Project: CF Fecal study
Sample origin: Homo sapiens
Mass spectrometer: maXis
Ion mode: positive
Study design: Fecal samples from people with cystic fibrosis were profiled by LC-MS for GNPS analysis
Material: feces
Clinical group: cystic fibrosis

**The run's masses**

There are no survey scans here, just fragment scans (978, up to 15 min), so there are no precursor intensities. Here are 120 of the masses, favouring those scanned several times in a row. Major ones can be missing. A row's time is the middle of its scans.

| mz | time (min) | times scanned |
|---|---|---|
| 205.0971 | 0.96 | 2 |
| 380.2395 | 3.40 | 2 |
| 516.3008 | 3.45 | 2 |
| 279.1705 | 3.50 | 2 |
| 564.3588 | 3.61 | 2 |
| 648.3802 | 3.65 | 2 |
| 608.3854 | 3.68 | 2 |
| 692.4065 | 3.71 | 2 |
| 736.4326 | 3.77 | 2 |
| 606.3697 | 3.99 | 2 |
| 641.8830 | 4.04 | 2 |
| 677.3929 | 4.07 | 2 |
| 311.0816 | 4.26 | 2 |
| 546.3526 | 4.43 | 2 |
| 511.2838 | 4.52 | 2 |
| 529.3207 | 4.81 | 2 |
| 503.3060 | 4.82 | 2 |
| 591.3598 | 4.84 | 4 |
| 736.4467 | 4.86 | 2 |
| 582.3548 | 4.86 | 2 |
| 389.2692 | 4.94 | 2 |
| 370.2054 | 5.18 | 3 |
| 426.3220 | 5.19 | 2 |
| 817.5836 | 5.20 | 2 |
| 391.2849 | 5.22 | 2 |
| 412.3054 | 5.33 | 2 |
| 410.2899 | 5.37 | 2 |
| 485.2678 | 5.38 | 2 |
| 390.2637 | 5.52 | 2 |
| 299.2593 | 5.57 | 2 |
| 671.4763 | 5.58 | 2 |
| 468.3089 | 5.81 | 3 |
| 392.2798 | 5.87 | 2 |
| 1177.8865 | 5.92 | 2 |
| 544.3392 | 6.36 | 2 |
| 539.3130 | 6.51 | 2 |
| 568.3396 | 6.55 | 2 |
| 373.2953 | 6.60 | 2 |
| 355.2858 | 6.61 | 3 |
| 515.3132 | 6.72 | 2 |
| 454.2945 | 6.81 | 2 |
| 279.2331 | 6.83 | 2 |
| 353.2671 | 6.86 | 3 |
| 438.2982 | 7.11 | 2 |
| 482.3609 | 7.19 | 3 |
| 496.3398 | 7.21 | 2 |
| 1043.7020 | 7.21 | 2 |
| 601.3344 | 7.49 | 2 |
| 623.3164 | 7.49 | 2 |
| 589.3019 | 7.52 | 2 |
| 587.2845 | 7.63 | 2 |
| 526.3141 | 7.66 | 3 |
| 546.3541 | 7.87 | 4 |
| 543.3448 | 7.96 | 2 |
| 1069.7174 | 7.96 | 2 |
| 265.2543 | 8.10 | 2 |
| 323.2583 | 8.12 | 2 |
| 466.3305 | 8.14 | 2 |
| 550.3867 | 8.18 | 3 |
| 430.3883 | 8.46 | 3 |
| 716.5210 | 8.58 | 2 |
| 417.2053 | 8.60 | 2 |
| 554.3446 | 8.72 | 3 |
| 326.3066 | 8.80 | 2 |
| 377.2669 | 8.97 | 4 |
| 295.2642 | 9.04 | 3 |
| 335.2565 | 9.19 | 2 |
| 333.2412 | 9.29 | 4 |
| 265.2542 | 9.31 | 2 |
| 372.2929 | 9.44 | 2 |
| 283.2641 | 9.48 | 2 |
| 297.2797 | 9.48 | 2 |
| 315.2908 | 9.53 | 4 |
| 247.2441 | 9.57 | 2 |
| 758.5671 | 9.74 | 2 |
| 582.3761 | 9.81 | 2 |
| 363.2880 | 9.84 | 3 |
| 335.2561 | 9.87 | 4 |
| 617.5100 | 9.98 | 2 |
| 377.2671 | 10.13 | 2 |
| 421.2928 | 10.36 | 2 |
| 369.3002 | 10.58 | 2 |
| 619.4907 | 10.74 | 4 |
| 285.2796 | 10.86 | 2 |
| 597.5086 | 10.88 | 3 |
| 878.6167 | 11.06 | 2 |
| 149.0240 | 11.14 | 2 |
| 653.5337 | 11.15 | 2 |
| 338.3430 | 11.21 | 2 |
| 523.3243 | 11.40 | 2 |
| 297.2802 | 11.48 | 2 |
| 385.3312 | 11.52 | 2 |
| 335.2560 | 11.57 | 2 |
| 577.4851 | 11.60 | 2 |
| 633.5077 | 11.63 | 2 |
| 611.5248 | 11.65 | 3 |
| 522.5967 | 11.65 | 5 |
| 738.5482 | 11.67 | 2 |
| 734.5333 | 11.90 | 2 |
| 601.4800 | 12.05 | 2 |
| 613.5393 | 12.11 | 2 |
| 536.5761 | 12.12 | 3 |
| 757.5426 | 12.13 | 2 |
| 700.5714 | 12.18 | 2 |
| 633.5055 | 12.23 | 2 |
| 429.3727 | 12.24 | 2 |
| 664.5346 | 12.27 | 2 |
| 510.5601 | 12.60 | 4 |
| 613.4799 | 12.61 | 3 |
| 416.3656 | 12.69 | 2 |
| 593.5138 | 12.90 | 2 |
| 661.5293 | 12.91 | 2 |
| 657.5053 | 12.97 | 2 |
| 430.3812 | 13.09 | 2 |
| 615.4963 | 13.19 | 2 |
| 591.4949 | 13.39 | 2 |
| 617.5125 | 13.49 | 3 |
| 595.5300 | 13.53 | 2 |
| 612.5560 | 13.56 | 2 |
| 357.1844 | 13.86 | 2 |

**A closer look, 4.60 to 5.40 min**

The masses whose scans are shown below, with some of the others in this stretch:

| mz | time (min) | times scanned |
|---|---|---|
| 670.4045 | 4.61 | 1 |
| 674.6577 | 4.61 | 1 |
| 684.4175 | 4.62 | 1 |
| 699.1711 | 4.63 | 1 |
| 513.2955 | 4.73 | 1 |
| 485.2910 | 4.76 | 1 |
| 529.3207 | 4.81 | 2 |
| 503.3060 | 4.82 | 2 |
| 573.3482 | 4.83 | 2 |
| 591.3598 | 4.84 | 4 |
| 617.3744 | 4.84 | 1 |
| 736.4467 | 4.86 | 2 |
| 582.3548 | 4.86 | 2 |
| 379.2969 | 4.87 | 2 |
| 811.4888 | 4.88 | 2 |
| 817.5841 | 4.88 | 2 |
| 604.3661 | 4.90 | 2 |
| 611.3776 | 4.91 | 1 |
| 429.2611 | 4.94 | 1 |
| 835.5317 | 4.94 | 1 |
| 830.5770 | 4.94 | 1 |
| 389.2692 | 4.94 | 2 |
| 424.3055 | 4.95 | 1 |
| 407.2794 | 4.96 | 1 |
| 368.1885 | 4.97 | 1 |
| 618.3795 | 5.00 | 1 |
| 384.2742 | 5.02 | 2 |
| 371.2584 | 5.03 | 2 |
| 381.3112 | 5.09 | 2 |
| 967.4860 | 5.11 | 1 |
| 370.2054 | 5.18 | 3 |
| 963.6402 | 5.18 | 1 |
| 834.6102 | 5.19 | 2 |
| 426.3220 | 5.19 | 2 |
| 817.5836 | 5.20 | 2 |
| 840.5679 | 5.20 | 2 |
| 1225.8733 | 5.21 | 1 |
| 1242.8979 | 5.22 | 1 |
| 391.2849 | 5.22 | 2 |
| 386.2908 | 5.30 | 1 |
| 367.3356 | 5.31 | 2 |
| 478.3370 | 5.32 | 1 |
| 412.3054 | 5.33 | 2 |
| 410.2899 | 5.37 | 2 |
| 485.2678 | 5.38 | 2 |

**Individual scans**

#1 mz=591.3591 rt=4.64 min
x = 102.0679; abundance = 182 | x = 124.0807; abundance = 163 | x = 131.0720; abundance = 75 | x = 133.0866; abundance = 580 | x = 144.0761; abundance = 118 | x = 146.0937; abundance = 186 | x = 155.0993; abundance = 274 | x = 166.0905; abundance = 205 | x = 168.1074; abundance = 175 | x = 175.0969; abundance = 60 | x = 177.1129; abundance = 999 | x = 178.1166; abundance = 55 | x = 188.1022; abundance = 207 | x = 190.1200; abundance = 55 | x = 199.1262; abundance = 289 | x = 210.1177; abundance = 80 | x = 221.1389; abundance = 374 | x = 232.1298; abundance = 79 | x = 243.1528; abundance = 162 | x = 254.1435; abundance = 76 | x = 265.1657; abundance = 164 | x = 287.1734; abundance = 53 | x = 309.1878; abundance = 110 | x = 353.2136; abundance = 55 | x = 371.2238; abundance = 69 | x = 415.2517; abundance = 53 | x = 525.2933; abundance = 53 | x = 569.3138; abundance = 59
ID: [M+H]+ of C26H54O14; best candidate, uncertain: HO-PEG13-OH, OCCOCCOCCOCCOCCOCCOCCOCCOCCOCCOCCOCCOCCO. Likely class: Organooxygen compounds.
Candidates for C26H54O14 [M+H]+, with the chance of each:
  HO-PEG13-OH, OCCOCCOCCOCCOCCOCCOCCOCCOCCOCCOCCOCCOCCO: 0.58
  something else: 0.42
Annotated peaks:
  525.2933: C24H45O12+
  415.2517: C18H39O10+ loss of C8H16O4
  309.1878: C21H25O2+
  265.1657: C12H25O6+
  221.1389: C10H21O5+
  177.1129: C8H17O4+
  175.0969: C8H15O4+
  133.0866: C6H13O3+

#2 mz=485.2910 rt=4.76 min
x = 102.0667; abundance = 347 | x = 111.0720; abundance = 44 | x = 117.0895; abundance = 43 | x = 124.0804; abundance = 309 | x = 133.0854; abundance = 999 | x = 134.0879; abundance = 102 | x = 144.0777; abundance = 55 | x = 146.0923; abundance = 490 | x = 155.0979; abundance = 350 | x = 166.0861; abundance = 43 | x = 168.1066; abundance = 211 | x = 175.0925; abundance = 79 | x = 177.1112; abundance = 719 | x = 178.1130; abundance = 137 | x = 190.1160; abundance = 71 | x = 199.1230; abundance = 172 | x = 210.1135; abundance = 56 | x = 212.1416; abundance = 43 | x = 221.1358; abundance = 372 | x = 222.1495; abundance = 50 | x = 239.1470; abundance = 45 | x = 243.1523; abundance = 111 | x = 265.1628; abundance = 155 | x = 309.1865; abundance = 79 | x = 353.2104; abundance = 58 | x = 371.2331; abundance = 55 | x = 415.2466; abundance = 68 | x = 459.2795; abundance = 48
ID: Ion formula probably C27H42NaO6+. This ion alone may not settle the call.

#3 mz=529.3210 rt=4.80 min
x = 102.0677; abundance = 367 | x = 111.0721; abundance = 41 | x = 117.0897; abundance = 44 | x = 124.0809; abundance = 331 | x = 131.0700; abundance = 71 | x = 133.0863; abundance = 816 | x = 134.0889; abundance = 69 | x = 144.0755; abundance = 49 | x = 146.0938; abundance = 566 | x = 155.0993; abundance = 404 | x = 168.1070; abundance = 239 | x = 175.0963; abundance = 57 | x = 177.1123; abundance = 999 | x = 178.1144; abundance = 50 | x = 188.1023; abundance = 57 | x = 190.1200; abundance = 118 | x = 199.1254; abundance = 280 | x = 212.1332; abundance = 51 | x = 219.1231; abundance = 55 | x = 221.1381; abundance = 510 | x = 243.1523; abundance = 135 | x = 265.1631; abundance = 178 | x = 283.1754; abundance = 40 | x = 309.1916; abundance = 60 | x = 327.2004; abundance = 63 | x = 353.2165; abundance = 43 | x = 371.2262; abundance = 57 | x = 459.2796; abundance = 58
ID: Ion formula probably C24H49O12+. This ion alone may not settle the call.
Annotated peaks:
  459.2796: C20H43O11+ loss of C4H6O
  371.2262: C16H35O9+ loss of C8H14O3
  353.2165: C16H33O8+ loss of C8H16O4
  327.2004: C14H31O8+
  309.1916: C14H29O7+
  283.1754: C12H27O7+
  265.1631: C12H25O6+
  221.1381: C10H21O5+
  219.1231: C10H19O5+
  177.1123: C8H17O4+
  175.0963: C8H15O4+
  133.0863: C6H13O3+
  131.0700: C6H11O3+

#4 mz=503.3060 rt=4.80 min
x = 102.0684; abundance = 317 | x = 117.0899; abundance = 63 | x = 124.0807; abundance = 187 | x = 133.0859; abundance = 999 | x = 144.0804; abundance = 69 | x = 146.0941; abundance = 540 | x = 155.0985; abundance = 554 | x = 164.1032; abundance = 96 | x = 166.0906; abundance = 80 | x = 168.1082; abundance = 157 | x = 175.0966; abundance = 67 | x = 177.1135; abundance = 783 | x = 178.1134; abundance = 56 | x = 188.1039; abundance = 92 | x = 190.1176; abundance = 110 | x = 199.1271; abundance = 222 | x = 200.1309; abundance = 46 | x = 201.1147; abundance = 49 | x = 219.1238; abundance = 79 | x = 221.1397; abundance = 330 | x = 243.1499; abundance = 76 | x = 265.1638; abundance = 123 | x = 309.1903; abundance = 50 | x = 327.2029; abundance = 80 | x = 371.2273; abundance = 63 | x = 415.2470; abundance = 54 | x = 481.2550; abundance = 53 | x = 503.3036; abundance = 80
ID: Likely undecaethylene glycol, OCCOCCOCCOCCOCCOCCOCCOCCOCCOCCOCCO (C22H46O12, [M+H]+). Likely class: Organooxygen compounds.
Candidates for C22H46O12 [M+H]+, with the chance of each:
  undecaethylene glycol, OCCOCCOCCOCCOCCOCCOCCOCCOCCOCCOCCO: 0.79
  something else: 0.21
Annotated peaks:
  503.3036: C22H47O12+ precursor
  371.2273: C16H35O9+ (*OCCOCCOCCOCCOCCOCCOCCOCCO)
  327.2029: C14H31O8+ (*OCCOCCOCCOCCOCCOCCOCCO)
  309.1903: C14H29O7+ (*CCOCCOCCOCCOCCOCCOCCO)
  265.1638: C12H25O6+ (*CCOCCOCCOCCOCCOCCO)
  221.1397: C10H21O5+ (*CCOCCOCCOCCOCCO)
  219.1238: C10H19O5+
  177.1135: C8H17O4+ (*CCOCCOCCOCCO)
  175.0966: C8H15O4+
  133.0859: C6H13O3+ (*CCOCCOCCO)
  117.0899: C6H13O2+

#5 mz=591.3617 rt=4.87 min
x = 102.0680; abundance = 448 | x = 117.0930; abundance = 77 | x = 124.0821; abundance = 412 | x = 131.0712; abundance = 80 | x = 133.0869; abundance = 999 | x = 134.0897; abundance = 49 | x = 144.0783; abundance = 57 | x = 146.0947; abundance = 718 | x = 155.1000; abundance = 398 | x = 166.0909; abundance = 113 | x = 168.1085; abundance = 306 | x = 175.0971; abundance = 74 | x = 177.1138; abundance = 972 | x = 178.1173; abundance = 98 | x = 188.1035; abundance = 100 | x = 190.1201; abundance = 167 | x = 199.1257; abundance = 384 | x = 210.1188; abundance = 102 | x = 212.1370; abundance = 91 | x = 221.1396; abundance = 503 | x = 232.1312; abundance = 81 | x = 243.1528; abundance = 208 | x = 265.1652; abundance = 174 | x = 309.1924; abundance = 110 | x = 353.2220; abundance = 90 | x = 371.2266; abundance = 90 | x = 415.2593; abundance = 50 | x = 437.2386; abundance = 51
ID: [M+H]+ of C26H54O14; best candidate, uncertain: HO-PEG13-OH, OCCOCCOCCOCCOCCOCCOCCOCCOCCOCCOCCOCCOCCO. Likely class: Organooxygen compounds.
Candidates for C26H54O14 [M+H]+, with the chance of each:
  HO-PEG13-OH, OCCOCCOCCOCCOCCOCCOCCOCCOCCOCCOCCOCCOCCO: 0.59
  something else: 0.41
Annotated peaks:
  371.2266: C16H35O9+
  309.1924: C14H29O7+
  265.1652: C12H25O6+
  221.1396: C10H21O5+
  177.1138: C8H17O4+
  175.0971: C8H15O4+
  133.0869: C6H13O3+
  131.0712: C6H11O3+

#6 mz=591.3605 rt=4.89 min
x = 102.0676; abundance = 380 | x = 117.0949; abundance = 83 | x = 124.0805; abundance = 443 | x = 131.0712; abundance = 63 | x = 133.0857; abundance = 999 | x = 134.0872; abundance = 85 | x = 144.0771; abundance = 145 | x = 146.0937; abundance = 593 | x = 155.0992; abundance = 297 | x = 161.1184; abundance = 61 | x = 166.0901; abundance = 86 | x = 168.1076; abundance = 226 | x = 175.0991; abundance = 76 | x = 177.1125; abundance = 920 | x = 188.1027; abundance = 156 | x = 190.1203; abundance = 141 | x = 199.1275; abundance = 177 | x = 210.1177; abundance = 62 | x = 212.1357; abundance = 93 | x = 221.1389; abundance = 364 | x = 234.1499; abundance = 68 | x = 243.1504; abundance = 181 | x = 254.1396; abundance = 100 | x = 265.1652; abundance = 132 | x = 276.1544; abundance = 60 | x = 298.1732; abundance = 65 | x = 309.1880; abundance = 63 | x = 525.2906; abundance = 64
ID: [M+H]+ of C26H54O14; best candidate, uncertain: HO-PEG13-OH, OCCOCCOCCOCCOCCOCCOCCOCCOCCOCCOCCOCCOCCO. Likely class: Organooxygen compounds.
Candidates for C26H54O14 [M+H]+, with the chance of each:
  HO-PEG13-OH, OCCOCCOCCOCCOCCOCCOCCOCCOCCOCCOCCOCCOCCO: 0.58
  something else: 0.42
Annotated peaks:
  525.2906: C24H45O12+
  309.1880: C21H25O2+
  265.1652: C12H25O6+
  221.1389: C10H21O5+
  177.1125: C8H17O4+
  161.1184: C8H17O3+
  133.0857: C6H13O3+
  131.0712: C6H11O3+

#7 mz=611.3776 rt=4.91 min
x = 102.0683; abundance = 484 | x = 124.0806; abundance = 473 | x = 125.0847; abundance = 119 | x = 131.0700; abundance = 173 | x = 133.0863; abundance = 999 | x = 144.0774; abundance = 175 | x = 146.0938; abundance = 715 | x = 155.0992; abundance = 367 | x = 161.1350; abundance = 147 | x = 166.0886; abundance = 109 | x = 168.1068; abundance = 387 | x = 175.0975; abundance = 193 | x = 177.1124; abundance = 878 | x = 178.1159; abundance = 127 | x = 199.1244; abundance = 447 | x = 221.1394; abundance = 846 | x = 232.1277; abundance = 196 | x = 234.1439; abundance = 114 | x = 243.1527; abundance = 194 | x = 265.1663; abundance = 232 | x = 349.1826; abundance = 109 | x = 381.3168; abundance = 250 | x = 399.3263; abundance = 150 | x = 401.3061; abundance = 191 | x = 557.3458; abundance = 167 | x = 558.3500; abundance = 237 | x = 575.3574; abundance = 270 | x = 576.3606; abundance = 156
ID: Precursor loses 2 H2O to 575.3574, 3 H2O to 557.3458.

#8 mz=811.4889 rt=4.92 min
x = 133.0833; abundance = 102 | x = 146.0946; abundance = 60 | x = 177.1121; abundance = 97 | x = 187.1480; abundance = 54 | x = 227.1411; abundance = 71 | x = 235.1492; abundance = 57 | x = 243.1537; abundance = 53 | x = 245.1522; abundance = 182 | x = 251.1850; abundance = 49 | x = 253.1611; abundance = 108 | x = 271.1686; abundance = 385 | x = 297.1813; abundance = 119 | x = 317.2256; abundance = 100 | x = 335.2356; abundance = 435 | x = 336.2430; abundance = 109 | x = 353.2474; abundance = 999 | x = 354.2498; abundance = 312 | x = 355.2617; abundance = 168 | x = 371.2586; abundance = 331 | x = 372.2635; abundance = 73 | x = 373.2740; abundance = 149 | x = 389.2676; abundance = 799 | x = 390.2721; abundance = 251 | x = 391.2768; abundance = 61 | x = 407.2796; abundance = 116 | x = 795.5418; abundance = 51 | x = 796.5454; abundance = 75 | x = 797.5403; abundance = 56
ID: Likely formula C36H74O19 ([M+H]+, ion C36H75O19+). This scan alone may not settle the call.
Candidates for C36H74O19 [M+H]+, with the chance of each:
  OCCOCCOCCOCCOCCOCCOCCOCCOCCOCCOCCOCCOCCOCCOCCOCCOCCOCCO: 0.34
  something else: 0.66
Annotated peaks:
  407.2796: C24H39O5+
  389.2676: C24H37O4+
  373.2740: C24H37O3+
  371.2586: C24H35O3+
  355.2617: C24H35O2+
  353.2474: C24H33O2+
  335.2356: C24H31O+
  317.2256: C24H29+
  271.1686: C18H23O2+
  253.1611: C18H21O+
  251.1850: C12H27O5+
  245.1522: C16H21O2+
  235.1492: C18H19+
  187.1480: C14H19+
  177.1121: C8H17O4+

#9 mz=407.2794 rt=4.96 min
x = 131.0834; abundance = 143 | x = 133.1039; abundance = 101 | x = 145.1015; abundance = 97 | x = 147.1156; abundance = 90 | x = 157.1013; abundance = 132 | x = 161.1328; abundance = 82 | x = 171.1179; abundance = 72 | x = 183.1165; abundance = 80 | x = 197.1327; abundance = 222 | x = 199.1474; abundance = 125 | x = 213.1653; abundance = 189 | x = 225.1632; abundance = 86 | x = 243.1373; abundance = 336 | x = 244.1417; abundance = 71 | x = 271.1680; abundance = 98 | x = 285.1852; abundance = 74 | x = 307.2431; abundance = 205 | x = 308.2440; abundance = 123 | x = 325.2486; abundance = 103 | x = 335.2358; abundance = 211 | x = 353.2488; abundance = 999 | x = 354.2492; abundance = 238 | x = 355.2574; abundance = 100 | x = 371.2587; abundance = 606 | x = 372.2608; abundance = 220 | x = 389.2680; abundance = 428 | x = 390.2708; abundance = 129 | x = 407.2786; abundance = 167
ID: [M+H]+ of C24H38O5. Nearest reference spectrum 3-alpha-7-beta-12-keto, CC(CCC(=O)O)C1CCC2C3C(O)CC4CC(O)CCC4(C)C3CC(=O)C12C; the fit is partial, so an isomer is as likely. Compound class: Lipids and lipid-like molecules / Steroids and steroid derivatives.
Annotated peaks:
  407.2786: C24H39O5+ precursor
  389.2680: C24H37O4+ loss of H2O
  371.2587: C24H35O3+ loss of 2 H2O
  353.2488: C24H33O2+ loss of 3 H2O
  335.2358: C24H31O+
  307.2431: C23H31+
  213.1653: C16H21+ loss of C8H18O5
  199.1474: C15H19+
  197.1327: C15H17+
  183.1165: C14H15+
  171.1179: C13H15+
  161.1328: C12H17+
  157.1013: C12H13+
  145.1015: C11H13+

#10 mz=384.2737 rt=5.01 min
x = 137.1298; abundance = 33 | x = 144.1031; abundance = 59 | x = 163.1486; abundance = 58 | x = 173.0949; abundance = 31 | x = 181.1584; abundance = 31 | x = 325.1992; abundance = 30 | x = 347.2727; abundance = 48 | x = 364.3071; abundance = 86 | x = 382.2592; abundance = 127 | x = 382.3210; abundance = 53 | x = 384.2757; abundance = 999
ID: Ion formula probably C21H38NO5+. This scan alone may not settle the call.

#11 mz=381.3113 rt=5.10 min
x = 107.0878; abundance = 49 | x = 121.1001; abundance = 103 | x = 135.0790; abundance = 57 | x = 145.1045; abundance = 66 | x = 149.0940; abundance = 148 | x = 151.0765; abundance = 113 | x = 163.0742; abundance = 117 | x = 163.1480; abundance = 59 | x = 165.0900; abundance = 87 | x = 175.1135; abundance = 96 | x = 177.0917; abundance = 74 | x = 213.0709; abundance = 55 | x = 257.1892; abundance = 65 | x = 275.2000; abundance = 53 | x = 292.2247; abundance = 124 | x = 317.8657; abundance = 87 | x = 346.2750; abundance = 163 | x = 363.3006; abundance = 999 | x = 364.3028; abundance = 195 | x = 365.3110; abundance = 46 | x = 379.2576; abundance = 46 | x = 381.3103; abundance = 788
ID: Ion formula probably C22H41N2O3+.
Annotated peaks:
  381.3103: C22H41N2O3+ precursor
  363.3006: C22H39N2O2+ loss of H2O
  346.2750: C22H36NO2+ loss of H2O + NH3
  177.0917: C11H13O2+
  175.1135: C12H15O+
  165.0900: C10H13O2+
  163.1480: C12H19+
  163.0742: C10H11O2+
  151.0765: C9H11O2+
  121.1001: C9H13+

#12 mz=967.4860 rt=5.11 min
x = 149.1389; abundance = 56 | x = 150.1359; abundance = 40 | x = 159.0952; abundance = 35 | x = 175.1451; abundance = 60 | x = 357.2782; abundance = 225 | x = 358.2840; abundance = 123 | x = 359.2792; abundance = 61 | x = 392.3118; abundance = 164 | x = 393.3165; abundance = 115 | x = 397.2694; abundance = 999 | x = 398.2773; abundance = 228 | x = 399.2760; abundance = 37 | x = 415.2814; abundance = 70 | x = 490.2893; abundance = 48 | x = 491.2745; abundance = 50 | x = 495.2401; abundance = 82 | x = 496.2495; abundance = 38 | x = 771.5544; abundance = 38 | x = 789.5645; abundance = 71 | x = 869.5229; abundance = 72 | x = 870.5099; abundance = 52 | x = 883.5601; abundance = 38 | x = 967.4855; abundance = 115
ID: The ion is C48H80NaO14S2+. Likely class: Steroids and steroid derivatives.
Annotated peaks:
  967.4855: C48H80NaO14S2+ precursor
  869.5229: C48H78NaO10S+ loss of H2O4S
  397.2694: C24H38NaO3+

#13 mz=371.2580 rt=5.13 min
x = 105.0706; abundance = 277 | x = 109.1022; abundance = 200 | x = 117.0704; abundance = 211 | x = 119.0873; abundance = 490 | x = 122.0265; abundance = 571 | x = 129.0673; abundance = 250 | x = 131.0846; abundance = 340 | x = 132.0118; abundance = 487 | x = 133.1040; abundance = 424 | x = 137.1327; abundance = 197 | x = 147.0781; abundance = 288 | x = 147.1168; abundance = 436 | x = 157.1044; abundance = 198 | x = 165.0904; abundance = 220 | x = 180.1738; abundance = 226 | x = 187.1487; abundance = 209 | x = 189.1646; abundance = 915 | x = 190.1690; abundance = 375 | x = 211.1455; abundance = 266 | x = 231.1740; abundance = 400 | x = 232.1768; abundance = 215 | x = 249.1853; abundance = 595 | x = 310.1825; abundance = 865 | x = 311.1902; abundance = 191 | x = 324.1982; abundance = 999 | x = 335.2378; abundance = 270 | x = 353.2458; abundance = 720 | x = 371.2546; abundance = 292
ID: Comes out with scan 9, and together they fit one molecule, C24H38O5, as [M+H]+ there and [M+H-2H2O]+ here. The ion is then C24H35O3+.

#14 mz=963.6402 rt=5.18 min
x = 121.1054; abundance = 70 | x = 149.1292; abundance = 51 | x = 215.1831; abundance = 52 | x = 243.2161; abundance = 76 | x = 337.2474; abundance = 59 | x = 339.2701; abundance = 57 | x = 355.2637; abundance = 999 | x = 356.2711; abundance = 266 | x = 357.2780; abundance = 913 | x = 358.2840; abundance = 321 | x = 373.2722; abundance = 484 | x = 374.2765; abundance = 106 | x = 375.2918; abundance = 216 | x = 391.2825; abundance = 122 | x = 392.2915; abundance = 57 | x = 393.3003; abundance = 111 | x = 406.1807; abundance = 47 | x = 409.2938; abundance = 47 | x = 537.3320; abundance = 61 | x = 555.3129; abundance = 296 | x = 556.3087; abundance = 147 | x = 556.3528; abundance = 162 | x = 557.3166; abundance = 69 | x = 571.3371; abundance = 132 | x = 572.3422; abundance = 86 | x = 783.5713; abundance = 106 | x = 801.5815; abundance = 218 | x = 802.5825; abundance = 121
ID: Precursor loses C6H10O5 to 801.5815, C6H12O6 to 783.5713.

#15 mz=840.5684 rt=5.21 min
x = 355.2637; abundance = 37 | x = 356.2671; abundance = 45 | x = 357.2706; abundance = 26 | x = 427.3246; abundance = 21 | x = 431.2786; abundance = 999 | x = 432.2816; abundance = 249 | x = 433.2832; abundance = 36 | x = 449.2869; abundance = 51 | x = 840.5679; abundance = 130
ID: Ion formula probably C48H80NaO10+. What was isolated is the M+1 isotope of that ion.

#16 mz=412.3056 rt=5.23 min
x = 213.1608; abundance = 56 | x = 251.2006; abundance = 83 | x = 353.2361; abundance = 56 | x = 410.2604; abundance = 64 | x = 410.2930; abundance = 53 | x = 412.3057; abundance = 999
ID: Ion formula probably C23H42NO5+. This scan alone may not settle the call.

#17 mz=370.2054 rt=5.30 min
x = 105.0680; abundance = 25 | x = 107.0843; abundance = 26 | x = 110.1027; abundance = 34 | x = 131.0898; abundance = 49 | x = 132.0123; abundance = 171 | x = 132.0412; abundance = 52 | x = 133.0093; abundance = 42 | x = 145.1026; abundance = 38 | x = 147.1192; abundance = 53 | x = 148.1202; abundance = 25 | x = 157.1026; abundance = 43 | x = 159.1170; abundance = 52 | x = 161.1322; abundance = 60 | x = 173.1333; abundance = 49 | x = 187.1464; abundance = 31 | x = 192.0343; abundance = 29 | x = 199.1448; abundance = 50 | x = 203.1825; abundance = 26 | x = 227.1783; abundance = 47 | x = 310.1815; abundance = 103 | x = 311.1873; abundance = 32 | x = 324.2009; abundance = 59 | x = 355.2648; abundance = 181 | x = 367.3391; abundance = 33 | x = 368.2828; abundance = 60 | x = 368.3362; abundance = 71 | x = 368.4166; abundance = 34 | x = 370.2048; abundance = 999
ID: Likely formula C19H31NO4S ([M+H]+, ion C19H32NO4S+). This scan alone may not settle the call.
Annotated peaks:
  370.2048: C19H32NO4S+ precursor
  324.2009: C18H30NO2S+ loss of CH2O2
  310.1815: C17H28NO2S+ loss of C2H4O2
  227.1783: C17H23+
  203.1825: C12H27S+ loss of C7H5NO4
  192.0343: C6H10NO4S+ loss of C13H22
  173.1333: C13H17+ loss of C6H15NO4S
  161.1322: C12H17+
  159.1170: C12H15+
  157.1026: C12H13+
  147.1192: C8H19S+
  145.1026: C11H13+
  132.0123: C4H6NO2S+
  131.0898: C7H15S+
  107.0843: C8H11+

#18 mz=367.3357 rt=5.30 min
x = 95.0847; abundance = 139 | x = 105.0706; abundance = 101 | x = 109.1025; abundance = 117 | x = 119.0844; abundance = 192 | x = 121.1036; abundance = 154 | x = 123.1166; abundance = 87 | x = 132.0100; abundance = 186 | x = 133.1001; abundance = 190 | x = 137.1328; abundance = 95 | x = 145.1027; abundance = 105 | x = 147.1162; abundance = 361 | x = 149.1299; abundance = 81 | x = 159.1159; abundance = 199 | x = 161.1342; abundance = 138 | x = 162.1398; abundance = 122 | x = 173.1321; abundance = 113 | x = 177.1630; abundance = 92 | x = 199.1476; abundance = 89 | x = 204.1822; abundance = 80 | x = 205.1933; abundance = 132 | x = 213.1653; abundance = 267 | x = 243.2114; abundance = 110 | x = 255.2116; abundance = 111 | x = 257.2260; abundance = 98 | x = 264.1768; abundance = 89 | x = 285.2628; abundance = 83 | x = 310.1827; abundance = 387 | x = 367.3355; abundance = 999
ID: The ion is C27H43+. Likely class: Steroids and steroid derivatives.
Candidates for C27H46O2 [M+H-2H2O]+, with the chance of each:
  25-Hydroxycholesterol, CC(CCCC(C)(C)O)C1CCC2C3CC=C4CC(O)CCC4(C)C3CCC12C: 0.12
  7alpha-Hydroxycholesterol, CC(C)CCCC(C)C1CCC2C3C(O)C=C4CC(O)CCC4(C)C3CCC12C: 0.04
  cholest-5-ene-3beta,24-diol, CC(C)C(O)CCC(C)C1CCC2C3CC=C4CC(O)CCC4(C)C3CCC12C: 0.03
  26-hydroxycholesterol, CC(CO)CCCC(C)C1CCC2C3CC=C4CC(O)CCC4(C)C3CCC12C: 0.03
  something else: 0.78
Annotated peaks:
  367.3355: C27H43+ precursor
  257.2260: C19H29+ loss of C8H14
  255.2116: C19H27+ loss of C8H16
  243.2114: C18H27+ loss of C9H16
  213.1653: C16H21+ loss of C11H22
  199.1476: C15H19+ loss of C12H24
  177.1630: C13H21+ loss of C14H22
  173.1321: C13H17+ loss of C14H26
  161.1342: C12H17+
  159.1159: C12H15+
  147.1162: C11H15+
  145.1027: C11H13+
  137.1328: C10H17+
  133.1001: C10H13+
  123.1166: C9H15+
  119.0844: C9H11+
  109.1025: C8H13+
  105.0706: C8H9+
  95.0847: C7H11+

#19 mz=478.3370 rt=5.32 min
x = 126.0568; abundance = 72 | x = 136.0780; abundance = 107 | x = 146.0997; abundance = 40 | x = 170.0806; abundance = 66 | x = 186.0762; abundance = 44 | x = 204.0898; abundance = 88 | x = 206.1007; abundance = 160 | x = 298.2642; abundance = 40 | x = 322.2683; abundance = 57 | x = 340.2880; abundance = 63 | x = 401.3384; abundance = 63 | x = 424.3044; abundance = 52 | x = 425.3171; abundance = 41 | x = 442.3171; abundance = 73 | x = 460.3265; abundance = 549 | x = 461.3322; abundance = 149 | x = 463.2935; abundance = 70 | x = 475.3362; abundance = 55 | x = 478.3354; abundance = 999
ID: Likely formula C24H47NO8 ([M+H]+, ion C24H48NO8+).

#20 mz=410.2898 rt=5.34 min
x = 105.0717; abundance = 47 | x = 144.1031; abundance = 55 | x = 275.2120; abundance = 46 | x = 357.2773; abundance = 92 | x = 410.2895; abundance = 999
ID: Ion formula probably C23H40NO5+. This scan alone may not settle the call.

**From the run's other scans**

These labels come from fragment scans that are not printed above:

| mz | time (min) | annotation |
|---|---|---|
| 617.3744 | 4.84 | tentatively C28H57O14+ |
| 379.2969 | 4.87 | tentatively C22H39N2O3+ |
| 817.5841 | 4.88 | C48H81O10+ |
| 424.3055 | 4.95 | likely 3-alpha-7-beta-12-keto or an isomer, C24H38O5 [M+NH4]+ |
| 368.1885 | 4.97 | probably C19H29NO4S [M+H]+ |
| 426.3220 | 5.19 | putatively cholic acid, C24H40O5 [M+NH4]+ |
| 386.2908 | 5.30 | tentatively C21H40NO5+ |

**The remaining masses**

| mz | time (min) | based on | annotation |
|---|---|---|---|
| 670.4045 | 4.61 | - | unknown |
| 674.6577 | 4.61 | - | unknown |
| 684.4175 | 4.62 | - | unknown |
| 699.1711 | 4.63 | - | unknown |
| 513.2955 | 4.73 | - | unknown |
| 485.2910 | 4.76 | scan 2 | tentatively C27H42NaO6+ |
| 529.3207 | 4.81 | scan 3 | tentatively C24H49O12+ |
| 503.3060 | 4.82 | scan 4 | likely undecaethylene glycol, C22H46O12 [M+H]+, usually a lab contaminant |
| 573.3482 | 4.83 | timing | probably [M+H-H2O]+ of the molecule that gives 591.3598 (tentatively HO-PEG13-OH), usually a lab contaminant |
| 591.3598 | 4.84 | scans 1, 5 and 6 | tentatively HO-PEG13-OH, C26H54O14 [M+H]+, usually a lab contaminant |
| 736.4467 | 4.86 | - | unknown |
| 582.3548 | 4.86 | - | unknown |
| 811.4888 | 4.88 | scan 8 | probably C36H74O19 [M+H]+ |
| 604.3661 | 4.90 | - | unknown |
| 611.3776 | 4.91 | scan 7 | unknown |
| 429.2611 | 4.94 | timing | probably [M+Na]+ of the molecule that gives 424.3055 (likely 3-alpha-7-beta-12-keto or an isomer) |
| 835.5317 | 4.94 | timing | probably [2M+Na]+ of the molecule that gives 424.3055 (likely 3-alpha-7-beta-12-keto or an isomer) |
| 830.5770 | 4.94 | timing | probably [2M+NH4]+ of the molecule that gives 424.3055 (likely 3-alpha-7-beta-12-keto or an isomer) |
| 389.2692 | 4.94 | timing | probably [M+H-H2O]+ of the molecule that gives 424.3055 (likely 3-alpha-7-beta-12-keto or an isomer) |
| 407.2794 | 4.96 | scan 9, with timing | probably [M+H]+ of the molecule that gives 424.3055 (likely 3-alpha-7-beta-12-keto or an isomer) |
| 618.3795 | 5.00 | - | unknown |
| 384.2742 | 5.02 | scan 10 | tentatively C21H38NO5+ |
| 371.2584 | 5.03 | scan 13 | tentatively C24H35O3+ |
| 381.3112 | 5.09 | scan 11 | tentatively C22H41N2O3+ |
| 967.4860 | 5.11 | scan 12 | C48H80NaO14S2+ |
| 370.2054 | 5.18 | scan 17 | probably C19H31NO4S [M+H]+ |
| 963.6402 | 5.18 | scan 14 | unknown |
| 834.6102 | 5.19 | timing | probably [2M+NH4]+ of the molecule that gives 426.3220 (putatively cholic acid) |
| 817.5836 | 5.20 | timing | probably [2M+H]+ of the molecule that gives 426.3220 (putatively cholic acid) |
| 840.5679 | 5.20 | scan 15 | perhaps an isotope peak of C48H80NaO10+ |
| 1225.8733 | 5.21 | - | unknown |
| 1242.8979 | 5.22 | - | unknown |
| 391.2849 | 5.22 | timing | probably [M+H-H2O]+ of the molecule that gives 426.3220 (putatively cholic acid) |
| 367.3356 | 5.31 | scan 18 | C27H43+ |
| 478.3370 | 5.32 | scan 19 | probably C24H47NO8 [M+H]+ |
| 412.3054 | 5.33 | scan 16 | tentatively C23H42NO5+ |
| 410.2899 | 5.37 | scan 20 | tentatively C23H40NO5+ |
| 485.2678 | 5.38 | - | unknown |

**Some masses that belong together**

- At 4.84 min, 2 masses probably come from one molecule, tentatively HO-PEG13-OH (C26H54O14), usually a lab contaminant: 591.3598 [M+H]+ and 573.3482 [M+H-H2O]+.
- At 4.95 min, 6 masses probably come from one molecule, likely 3-alpha-7-beta-12-keto or an isomer (C24H38O5): 424.3055 [M+NH4]+, 407.2794 [M+H]+, 429.2611 [M+Na]+, 389.2692 [M+H-H2O]+, 835.5317 [2M+Na]+ and 830.5770 [2M+NH4]+.
- At 5.19 min, 4 masses probably come from one molecule, putatively cholic acid (C24H40O5): 426.3220 [M+NH4]+, 391.2849 [M+H-H2O]+, 817.5836 [2M+H]+ and 834.6102 [2M+NH4]+.